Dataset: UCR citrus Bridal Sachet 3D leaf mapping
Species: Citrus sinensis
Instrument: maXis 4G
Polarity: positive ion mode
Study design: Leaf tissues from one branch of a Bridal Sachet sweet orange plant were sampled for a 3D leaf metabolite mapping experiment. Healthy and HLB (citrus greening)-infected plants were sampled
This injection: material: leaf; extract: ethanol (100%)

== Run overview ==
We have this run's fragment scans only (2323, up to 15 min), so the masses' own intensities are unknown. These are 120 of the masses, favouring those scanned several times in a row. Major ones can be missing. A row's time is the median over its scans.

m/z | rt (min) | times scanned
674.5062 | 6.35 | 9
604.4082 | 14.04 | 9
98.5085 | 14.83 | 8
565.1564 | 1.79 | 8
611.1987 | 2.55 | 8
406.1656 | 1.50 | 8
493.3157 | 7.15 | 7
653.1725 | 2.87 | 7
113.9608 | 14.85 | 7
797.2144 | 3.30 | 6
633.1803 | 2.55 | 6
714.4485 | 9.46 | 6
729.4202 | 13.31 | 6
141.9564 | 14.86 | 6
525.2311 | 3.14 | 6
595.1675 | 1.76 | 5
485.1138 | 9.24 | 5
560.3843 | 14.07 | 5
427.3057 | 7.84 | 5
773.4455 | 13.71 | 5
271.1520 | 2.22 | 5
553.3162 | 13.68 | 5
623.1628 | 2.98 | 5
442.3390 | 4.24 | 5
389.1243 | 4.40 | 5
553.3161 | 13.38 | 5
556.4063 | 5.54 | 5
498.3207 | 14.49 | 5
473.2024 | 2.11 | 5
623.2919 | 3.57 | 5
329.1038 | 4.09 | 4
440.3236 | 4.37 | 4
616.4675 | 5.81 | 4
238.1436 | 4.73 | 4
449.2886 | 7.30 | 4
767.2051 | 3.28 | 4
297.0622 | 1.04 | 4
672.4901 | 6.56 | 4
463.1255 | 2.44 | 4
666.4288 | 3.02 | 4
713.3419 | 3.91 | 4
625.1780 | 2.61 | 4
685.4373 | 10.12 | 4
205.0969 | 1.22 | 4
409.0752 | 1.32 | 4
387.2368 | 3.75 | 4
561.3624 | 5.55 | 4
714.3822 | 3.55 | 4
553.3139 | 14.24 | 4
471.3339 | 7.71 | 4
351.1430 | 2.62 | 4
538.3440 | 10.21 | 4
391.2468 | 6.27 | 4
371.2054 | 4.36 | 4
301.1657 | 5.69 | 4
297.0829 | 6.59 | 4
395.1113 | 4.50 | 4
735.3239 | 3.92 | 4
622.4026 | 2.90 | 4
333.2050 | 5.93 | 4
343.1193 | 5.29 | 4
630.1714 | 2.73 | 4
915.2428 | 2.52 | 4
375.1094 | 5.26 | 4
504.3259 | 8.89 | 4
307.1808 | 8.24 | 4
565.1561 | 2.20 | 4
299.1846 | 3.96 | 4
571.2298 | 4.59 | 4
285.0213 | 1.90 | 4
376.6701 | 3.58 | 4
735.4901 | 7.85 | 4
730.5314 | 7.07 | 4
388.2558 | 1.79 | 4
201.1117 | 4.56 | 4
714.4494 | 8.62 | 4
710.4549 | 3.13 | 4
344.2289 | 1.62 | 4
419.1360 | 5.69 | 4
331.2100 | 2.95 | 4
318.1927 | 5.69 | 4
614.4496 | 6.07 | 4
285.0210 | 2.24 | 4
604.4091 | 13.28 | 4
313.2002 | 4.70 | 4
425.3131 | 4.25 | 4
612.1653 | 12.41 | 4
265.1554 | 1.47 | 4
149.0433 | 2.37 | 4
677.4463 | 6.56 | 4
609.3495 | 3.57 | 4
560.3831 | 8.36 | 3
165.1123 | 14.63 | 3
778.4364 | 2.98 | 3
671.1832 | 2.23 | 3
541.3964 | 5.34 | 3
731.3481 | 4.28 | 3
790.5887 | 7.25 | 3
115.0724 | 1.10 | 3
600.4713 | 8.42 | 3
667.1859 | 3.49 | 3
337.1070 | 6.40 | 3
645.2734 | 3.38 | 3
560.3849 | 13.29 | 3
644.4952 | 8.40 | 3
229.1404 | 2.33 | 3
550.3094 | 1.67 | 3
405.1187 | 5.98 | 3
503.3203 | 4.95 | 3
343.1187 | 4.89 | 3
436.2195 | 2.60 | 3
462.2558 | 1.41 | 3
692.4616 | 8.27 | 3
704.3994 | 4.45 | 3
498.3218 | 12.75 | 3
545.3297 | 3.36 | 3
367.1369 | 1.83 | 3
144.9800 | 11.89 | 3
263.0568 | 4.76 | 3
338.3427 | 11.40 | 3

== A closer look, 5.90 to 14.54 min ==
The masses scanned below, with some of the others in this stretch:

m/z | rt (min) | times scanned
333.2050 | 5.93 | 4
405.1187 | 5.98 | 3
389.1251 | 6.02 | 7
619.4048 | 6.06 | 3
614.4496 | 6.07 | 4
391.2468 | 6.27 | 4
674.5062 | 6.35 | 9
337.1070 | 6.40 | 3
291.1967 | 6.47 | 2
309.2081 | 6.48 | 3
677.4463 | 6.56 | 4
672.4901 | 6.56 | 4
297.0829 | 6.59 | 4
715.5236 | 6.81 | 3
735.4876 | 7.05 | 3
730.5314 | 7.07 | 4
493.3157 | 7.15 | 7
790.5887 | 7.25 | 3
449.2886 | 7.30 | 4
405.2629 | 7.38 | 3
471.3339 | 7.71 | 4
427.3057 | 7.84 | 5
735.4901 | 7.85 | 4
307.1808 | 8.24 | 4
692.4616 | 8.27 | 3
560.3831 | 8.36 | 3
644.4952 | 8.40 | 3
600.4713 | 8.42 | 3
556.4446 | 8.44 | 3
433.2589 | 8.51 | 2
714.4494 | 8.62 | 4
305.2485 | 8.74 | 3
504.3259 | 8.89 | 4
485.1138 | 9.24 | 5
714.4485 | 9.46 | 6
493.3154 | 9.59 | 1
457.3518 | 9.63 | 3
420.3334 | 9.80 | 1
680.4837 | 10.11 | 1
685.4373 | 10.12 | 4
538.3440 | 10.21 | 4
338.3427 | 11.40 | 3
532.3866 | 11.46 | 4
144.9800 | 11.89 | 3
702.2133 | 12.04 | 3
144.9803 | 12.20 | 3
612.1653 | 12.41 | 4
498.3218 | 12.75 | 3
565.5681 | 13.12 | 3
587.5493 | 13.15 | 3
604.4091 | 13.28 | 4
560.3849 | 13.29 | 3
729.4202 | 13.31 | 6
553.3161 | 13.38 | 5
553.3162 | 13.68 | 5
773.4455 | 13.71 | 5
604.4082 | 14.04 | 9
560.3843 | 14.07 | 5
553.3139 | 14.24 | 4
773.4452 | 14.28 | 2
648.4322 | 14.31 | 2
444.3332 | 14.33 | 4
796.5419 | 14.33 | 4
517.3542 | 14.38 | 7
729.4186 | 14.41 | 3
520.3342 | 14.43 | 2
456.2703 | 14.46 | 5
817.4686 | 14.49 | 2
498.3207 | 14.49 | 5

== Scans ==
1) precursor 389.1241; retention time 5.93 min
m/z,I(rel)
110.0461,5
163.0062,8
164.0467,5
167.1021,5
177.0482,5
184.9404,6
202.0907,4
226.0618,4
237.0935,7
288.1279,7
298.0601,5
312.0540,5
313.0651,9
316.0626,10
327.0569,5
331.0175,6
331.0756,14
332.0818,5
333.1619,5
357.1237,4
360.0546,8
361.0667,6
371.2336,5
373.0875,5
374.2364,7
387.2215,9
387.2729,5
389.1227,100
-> Composition C20H21O8+; not identified further. This scan alone may not settle the call.

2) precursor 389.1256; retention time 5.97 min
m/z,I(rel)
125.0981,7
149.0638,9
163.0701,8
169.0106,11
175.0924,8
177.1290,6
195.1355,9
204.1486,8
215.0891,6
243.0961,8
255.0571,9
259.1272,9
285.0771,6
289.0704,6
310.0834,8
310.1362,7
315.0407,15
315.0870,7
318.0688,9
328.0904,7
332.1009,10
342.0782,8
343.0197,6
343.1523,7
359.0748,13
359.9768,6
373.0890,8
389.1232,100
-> Composition C20H21O8+; not identified further. This scan alone may not settle the call.

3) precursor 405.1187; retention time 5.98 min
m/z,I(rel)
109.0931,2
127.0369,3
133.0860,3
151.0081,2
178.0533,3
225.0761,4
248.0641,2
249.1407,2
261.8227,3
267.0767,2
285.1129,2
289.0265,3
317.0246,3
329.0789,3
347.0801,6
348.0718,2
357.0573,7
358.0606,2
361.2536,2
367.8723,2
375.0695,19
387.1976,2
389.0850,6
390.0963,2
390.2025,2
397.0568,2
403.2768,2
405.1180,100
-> Ion C20H21O9+, likely [M+H]+ of C20H20O9; structure open.

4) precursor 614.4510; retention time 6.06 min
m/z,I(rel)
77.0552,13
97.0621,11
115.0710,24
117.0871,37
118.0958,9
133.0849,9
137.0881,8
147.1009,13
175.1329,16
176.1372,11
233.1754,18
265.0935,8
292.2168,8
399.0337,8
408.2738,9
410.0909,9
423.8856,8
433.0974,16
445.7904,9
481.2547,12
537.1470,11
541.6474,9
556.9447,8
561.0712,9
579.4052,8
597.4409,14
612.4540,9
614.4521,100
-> Small ions: 118.0958 C4H12N3O+.

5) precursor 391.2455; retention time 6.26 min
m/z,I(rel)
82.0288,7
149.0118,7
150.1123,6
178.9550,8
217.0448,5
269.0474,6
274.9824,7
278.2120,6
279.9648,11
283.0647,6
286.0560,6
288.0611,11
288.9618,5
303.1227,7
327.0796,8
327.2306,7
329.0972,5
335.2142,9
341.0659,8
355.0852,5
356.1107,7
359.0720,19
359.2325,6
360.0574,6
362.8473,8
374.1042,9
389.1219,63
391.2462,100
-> Losses from the precursor: CH2O2 + H2O to 327.2306. Small ions: 82.0288 C4H4NO+.

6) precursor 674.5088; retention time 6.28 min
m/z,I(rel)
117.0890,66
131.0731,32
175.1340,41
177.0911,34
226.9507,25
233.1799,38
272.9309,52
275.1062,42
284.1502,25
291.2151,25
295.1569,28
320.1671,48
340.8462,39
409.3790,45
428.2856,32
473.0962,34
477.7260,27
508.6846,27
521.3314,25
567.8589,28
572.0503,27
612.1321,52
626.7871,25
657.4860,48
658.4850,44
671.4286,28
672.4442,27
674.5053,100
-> Best ion formula, uncertain: C33H72NO12+. Another ion of the same compound would help confirm this.

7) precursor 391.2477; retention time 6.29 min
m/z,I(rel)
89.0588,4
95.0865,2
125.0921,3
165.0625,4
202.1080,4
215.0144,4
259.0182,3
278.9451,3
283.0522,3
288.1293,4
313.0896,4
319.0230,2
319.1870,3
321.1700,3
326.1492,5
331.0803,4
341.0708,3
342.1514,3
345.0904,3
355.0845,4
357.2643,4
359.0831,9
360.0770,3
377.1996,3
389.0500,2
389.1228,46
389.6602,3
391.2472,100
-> Small ions: 95.0865 C7H11+, 89.0588 C4H9O2+.

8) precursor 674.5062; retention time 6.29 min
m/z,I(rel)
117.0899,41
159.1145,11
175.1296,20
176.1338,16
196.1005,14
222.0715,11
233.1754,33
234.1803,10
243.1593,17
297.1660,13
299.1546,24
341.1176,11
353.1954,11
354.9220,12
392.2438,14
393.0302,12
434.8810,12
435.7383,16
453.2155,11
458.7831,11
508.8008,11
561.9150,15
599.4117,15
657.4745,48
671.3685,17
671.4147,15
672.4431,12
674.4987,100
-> Composition C33H72NO12+; not identified further. Another ion of the same compound would help confirm this.

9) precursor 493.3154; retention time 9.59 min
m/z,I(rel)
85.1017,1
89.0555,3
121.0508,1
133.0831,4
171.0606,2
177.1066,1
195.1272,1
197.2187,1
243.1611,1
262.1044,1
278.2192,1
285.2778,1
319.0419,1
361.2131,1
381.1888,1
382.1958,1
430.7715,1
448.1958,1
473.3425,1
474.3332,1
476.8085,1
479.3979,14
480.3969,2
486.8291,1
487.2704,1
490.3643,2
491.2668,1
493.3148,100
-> Best ion formula, uncertain: C26H46NaO7+. Another ion of the same compound would help confirm this.

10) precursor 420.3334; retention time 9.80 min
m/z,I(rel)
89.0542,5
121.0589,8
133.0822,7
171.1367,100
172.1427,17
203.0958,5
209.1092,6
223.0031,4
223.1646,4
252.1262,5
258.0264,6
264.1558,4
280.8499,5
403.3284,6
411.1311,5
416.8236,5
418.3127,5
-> Likely Triethylene glycol bis(2-ethylhexanoate), CCCCC(CC)C(=O)OCCOCCOCCOC(=O)C(CC)CCCC or a close isomer (C22H42O6, [M+NH4]+). This scan alone may not settle the call. Confidence 0.71.
Peak assignments: 171.1367 C10H19O2+
Structure candidates for C22H42O6 [M+NH4]+, most likely first: Triethylene glycol bis(2-ethylhexanoate), CCCCC(CC)C(=O)OCCOCCOCCOC(=O)C(CC)CCCC, p=0.38; 2-[2-(2-octanoyloxyethoxy)ethoxy]ethyl octanoate, CCCCCCCC(=O)OCCOCCOCCOC(=O)CCCCCCC, p=0.03; none of these, p=0.59

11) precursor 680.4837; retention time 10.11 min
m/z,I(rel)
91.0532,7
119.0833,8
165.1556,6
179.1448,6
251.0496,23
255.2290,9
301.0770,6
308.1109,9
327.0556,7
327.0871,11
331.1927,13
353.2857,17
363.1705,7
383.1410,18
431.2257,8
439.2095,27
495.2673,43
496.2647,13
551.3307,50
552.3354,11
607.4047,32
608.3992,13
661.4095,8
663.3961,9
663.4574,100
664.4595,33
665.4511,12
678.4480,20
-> Tentative formulas, best first: C37H66N3O8+, score 0.26. Losses from the precursor: NH3 to 663.4574.

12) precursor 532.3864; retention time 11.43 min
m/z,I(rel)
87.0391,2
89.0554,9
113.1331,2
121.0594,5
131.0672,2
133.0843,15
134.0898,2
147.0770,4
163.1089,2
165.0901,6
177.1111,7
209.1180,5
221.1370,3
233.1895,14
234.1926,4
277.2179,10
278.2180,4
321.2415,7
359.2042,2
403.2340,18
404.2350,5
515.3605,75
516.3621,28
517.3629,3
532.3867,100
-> Likely CC(C)(C)CC(C)(C)c1ccc(OCCOCCOCCOCCOCCOCCOCCO)cc1 (C28H50O8, [M+NH4]+). Confidence 0.76. Class: Benzene and substituted derivatives.
Peak assignments: 165.0901 C10H13O2+; 209.1180 C12H17O3+; 233.1895 C16H25O+ from *CCOc1ccc(C(C)(C)CC(C)(C)C)cc1; 403.2340 C20H35O8+ from *c1ccc(OCCOCCOCCOCCOCCOCCOCCO)cc1; 515.3605 C28H51O8+ (NH3 lost); 532.3867 precursor
Structure candidates for C28H50O8 [M+NH4]+, most likely first: CC(C)(C)CC(C)(C)c1ccc(OCCOCCOCCOCCOCCOCCOCCO)cc1, p=0.76; CCCCCC(C)(C)c1ccc(OCCOCCOCCOCCOCCOCCOCCO)cc1, p=0.04; none of these, p=0.20

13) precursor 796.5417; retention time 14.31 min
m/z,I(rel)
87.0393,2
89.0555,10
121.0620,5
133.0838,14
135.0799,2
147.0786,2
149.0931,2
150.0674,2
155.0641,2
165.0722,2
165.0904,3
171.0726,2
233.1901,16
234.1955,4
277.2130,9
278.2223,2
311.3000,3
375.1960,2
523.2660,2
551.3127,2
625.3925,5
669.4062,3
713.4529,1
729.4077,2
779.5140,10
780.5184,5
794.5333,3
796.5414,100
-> [M+NH4]+ of C40H74O14; a weak lead is Triton X-100.13, CC(C)(C)CC(C)(C)c1ccc(OCCOCCOCCOCCOCCOCCOCCOCCOCCOCCOCCOCCOCCO)cc1 or something close to it. Confidence 0.52.
Peak assignments: 133.0838 C6H13O3+; 135.0799 C9H11O+; 147.0786 C10H11O+; 165.0904 C10H13O2+; 233.1901 C16H25O+; 277.2130 C18H29O2+; 375.1960 C25H27O3+; 669.4062 C32H61O14+ (C8H17N lost); 779.5140 C40H75O14+ (NH3 lost); 796.5414 precursor
Structure candidates for C40H74O14 [M+NH4]+, most likely first: Triton X-100.13, CC(C)(C)CC(C)(C)c1ccc(OCCOCCOCCOCCOCCOCCOCCOCCOCCOCCOCCOCCOCCO)cc1, p=0.50; CCCCCCCCc1ccc(OCCOCCOCCOCCOCCOCCOCCOCCOCCOCCOCCOCCOCCO)cc1, p=0.11; none of these, p=0.39

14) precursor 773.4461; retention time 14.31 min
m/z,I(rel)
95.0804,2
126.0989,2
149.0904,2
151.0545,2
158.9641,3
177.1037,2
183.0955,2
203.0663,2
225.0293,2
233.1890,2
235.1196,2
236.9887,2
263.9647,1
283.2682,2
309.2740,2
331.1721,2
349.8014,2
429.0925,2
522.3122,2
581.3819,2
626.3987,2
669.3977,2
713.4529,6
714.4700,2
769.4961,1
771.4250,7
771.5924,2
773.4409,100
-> Best ion formula, uncertain: C41H66NaO12+. This scan alone may not settle the call.

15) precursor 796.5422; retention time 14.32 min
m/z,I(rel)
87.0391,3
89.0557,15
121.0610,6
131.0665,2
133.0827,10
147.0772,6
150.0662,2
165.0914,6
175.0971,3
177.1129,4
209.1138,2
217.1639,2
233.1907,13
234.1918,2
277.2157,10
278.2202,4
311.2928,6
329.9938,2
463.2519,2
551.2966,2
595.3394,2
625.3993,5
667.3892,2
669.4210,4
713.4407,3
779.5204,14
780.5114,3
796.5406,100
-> Composition C40H78NO14+; not identified further.

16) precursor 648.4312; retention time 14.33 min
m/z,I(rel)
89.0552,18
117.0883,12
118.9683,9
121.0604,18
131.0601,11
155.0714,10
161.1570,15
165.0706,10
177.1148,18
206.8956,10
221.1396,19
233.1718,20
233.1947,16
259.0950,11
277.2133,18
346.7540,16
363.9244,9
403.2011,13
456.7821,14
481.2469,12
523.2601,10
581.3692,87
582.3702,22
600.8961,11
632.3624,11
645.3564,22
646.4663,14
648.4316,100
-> Best ion formula, uncertain: C33H62NO11+. The call may need more than this one scan.

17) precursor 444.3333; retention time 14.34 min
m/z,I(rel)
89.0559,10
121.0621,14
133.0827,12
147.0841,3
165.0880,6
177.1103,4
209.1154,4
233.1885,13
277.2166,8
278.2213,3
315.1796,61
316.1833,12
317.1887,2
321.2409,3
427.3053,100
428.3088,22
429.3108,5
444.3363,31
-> Likely CC(C)(C)CC(C)(C)c1ccc(OCCOCCOCCOCCOCCO)cc1 (C24H42O6, [M+NH4]+). Confidence 0.75. Class: Benzene and substituted derivatives.
Peak assignments: 233.1885 C16H25O+ from *CCOc1ccc(C(C)(C)CC(C)(C)C)cc1; 315.1796 C16H27O6+ from *c1ccc(OCCOCCOCCOCCOCCO)cc1; 427.3053 C24H43O6+ (NH3 lost)
Structure candidates for C24H42O6 [M+NH4]+, most likely first: CC(C)(C)CC(C)(C)c1ccc(OCCOCCOCCOCCOCCO)cc1, p=0.75; CCCCCC(C)(C)c1ccc(OCCOCCOCCOCCOCCO)cc1, p=0.05; none of these, p=0.20

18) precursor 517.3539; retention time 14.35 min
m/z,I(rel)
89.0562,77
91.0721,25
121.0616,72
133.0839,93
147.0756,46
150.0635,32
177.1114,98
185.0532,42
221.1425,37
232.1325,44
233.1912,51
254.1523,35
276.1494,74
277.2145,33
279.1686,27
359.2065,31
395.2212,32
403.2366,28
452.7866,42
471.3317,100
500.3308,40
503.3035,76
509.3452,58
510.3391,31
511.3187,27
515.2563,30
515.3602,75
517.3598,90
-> Best ion formula, uncertain: C28H51O8+. What was isolated is the M+2 isotope of that ion.

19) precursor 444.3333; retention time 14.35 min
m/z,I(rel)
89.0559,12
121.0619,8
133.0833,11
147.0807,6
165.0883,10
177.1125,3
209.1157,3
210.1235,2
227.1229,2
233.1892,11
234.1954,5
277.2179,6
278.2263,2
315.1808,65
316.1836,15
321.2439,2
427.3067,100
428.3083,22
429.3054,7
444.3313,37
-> Likely CC(C)(C)CC(C)(C)c1ccc(OCCOCCOCCOCCOCCO)cc1 (C24H42O6, [M+NH4]+). Confidence 0.75. Class: Benzene and substituted derivatives.
Peak assignments: 147.0807 C10H11O+; 233.1892 C16H25O+ from *CCOc1ccc(C(C)(C)CC(C)(C)C)cc1; 315.1808 C16H27O6+ from *c1ccc(OCCOCCOCCOCCOCCO)cc1; 427.3067 C24H43O6+ (NH3 lost); 444.3313 precursor
Structure candidates for C24H42O6 [M+NH4]+, most likely first: CC(C)(C)CC(C)(C)c1ccc(OCCOCCOCCOCCOCCO)cc1, p=0.75; CCCCCC(C)(C)c1ccc(OCCOCCOCCOCCOCCO)cc1, p=0.05; none of these, p=0.20

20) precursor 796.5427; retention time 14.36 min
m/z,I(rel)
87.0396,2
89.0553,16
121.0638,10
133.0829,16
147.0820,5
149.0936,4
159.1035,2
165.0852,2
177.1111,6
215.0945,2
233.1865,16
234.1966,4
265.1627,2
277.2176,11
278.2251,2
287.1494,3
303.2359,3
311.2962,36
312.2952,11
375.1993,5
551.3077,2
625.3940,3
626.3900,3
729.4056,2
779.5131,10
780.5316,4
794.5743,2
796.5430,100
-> [M+NH4]+ of C40H74O14; best candidate, uncertain: Triton X-100.13, CC(C)(C)CC(C)(C)c1ccc(OCCOCCOCCOCCOCCOCCOCCOCCOCCOCCOCCOCCOCCO)cc1. Confidence 0.69.
Peak assignments: 121.0638 C8H9O+; 177.1111 C8H17O4+; 265.1627 C12H25O6+; 277.2176 C18H29O2+; 287.1494 C14H23O6+; 311.2962 C20H39O2+; 375.1993 C18H31O8+; 551.3077 C26H47O12+; 779.5131 C40H75O14+ (NH3 lost); 796.5430 precursor
Structure candidates for C40H74O14 [M+NH4]+, most likely first: Triton X-100.13, CC(C)(C)CC(C)(C)c1ccc(OCCOCCOCCOCCOCCOCCOCCOCCOCCOCCOCCOCCOCCO)cc1, p=0.69; none of these, p=0.31

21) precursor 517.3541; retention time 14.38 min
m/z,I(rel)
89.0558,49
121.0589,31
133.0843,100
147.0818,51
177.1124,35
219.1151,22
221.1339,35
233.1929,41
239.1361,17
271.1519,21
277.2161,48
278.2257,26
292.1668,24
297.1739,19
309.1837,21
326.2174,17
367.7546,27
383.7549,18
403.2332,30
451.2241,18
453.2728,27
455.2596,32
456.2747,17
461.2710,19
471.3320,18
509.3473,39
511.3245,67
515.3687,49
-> Best ion formula, uncertain: C28H51O8+. What was isolated is the M+2 isotope of that ion.

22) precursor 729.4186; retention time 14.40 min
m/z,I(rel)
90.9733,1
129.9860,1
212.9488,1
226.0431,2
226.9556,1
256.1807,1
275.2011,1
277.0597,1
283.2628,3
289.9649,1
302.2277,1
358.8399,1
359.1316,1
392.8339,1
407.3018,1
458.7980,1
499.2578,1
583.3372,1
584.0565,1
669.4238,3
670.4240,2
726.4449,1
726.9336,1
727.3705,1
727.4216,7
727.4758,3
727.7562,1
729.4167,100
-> Composition C36H66KO12+; not identified further. Another ion of the same compound would help confirm this.

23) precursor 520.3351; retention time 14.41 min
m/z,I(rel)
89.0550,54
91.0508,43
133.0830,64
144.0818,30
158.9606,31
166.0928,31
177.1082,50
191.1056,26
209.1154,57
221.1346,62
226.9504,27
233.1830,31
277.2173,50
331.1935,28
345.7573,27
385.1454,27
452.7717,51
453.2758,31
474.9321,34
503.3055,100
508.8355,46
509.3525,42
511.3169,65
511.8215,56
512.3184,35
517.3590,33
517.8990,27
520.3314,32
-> Best ion formula, uncertain: C22H50NO12+. This scan alone may not settle the call. Much of the strong signal is not assigned to this ion.

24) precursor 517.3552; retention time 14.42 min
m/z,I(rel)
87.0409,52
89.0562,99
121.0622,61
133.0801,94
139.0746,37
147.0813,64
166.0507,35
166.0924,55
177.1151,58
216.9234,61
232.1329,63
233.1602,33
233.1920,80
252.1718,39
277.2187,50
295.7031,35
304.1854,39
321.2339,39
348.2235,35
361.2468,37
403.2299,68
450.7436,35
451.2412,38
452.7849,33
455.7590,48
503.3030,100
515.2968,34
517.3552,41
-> Best ion formula, uncertain: C28H51O8+. What was isolated is the M+2 isotope of that ion.

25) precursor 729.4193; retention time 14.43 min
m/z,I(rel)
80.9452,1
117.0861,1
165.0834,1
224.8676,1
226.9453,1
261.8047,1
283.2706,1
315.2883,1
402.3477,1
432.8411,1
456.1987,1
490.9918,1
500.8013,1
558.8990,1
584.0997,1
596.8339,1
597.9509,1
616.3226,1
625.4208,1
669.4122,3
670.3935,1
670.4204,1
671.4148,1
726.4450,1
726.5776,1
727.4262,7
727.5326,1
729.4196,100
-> Best ion formula, uncertain: C39H62NaO11+. This scan alone may not settle the call.

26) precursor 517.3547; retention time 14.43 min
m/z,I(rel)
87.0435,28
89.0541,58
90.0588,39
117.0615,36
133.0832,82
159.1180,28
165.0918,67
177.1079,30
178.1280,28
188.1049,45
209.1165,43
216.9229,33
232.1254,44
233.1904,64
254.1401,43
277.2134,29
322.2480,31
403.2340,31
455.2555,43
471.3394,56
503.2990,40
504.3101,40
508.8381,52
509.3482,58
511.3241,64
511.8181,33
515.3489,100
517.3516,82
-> Best ion formula, uncertain: C28H51O8+. What was isolated is the M+2 isotope of that ion.

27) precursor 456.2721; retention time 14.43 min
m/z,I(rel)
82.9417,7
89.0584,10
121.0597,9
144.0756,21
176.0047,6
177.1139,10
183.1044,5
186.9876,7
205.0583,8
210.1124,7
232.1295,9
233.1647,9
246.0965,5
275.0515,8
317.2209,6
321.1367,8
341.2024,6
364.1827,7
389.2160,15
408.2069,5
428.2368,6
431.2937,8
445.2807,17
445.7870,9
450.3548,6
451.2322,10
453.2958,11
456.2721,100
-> Losses from the precursor: C2H4 to 428.2368. Small ions: 89.0584 C4H9O2+. Possible markers: 89.0584 (polyethylene glycol unit).

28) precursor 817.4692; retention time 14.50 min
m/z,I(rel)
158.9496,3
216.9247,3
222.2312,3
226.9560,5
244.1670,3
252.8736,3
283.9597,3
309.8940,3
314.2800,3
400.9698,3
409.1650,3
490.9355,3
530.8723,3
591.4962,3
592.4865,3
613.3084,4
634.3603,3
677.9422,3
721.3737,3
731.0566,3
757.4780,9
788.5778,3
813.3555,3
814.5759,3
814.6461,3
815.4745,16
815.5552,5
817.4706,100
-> Best ion formula, uncertain: C40H74KO14+. Another ion of the same compound would help confirm this.

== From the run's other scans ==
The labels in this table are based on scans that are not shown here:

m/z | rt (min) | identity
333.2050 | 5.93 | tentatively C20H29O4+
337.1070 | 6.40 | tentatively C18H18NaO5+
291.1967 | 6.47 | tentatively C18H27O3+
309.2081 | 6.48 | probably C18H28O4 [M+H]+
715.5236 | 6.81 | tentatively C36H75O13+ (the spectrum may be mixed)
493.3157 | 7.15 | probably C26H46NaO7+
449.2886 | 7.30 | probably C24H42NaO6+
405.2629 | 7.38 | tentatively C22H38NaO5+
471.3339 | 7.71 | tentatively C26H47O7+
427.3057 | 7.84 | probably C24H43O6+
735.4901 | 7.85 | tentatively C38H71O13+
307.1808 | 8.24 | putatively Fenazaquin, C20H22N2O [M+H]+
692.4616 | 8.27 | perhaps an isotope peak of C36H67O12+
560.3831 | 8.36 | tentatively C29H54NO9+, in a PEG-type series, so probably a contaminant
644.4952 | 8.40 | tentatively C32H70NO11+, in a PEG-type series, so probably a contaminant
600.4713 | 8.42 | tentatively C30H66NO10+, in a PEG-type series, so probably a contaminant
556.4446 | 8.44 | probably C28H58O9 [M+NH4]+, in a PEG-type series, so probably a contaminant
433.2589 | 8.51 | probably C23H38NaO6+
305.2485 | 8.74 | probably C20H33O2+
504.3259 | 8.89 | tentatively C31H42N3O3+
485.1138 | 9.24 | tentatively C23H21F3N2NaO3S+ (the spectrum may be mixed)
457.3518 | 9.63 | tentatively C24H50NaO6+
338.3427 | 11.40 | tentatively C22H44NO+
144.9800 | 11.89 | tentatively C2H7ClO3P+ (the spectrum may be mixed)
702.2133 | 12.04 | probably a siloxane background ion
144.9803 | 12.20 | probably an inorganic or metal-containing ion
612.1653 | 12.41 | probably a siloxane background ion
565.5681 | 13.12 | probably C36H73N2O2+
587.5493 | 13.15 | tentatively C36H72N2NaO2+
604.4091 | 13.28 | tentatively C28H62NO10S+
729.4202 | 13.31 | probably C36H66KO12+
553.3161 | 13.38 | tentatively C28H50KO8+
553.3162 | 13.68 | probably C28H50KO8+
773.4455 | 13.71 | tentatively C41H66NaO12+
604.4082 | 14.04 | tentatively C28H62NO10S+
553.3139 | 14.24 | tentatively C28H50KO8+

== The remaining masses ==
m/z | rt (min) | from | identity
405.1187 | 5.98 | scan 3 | probably C20H20O9 [M+H]+
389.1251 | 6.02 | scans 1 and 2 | probably C20H21O8+
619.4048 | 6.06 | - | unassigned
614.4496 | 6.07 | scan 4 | unassigned
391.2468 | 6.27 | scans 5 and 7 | unassigned
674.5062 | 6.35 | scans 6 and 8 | tentatively C33H72NO12+
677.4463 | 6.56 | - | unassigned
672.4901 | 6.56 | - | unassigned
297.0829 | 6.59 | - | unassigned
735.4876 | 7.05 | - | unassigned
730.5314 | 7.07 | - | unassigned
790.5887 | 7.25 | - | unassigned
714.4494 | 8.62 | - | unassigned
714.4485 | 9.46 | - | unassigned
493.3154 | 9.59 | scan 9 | tentatively C26H46NaO7+
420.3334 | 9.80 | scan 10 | likely Triethylene glycol bis(2-ethylhexanoate) or an isomer, C22H42O6 [M+NH4]+, usually a lab contaminant
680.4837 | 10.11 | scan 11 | unassigned
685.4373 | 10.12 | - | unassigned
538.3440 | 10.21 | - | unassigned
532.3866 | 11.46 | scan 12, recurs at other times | likely CC(C)(C)CC(C)(C)c1ccc(OCCOCCOCCOCCOCCOCCOCCO)cc1, C28H50O8 [M+NH4]+, usually a lab contaminant (perhaps background, or a peak's tail)
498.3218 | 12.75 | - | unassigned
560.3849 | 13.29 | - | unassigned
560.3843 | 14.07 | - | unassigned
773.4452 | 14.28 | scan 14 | tentatively C41H66NaO12+
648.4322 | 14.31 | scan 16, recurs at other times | tentatively C33H62NO11+ (perhaps background, or a peak's tail)
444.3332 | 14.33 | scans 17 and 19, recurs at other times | likely CC(C)(C)CC(C)(C)c1ccc(OCCOCCOCCOCCOCCO)cc1, C24H42O6 [M+NH4]+, usually a lab contaminant (perhaps background, or a peak's tail)
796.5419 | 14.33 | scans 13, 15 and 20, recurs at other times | tentatively Triton X-100.13 or an isomer, C40H74O14 [M+NH4]+, usually a lab contaminant (perhaps background, or a peak's tail)
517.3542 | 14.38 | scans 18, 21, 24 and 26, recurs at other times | perhaps an isotope peak of C28H51O8+ (perhaps background, or a peak's tail)
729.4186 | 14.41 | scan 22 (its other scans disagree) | probably C36H66KO12+
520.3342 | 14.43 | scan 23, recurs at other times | tentatively C22H50NO12+ (the spectrum may be mixed) (perhaps background, or a peak's tail)
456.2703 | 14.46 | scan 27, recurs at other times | unassigned (perhaps background, or a peak's tail)
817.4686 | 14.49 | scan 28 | tentatively C40H74KO14+
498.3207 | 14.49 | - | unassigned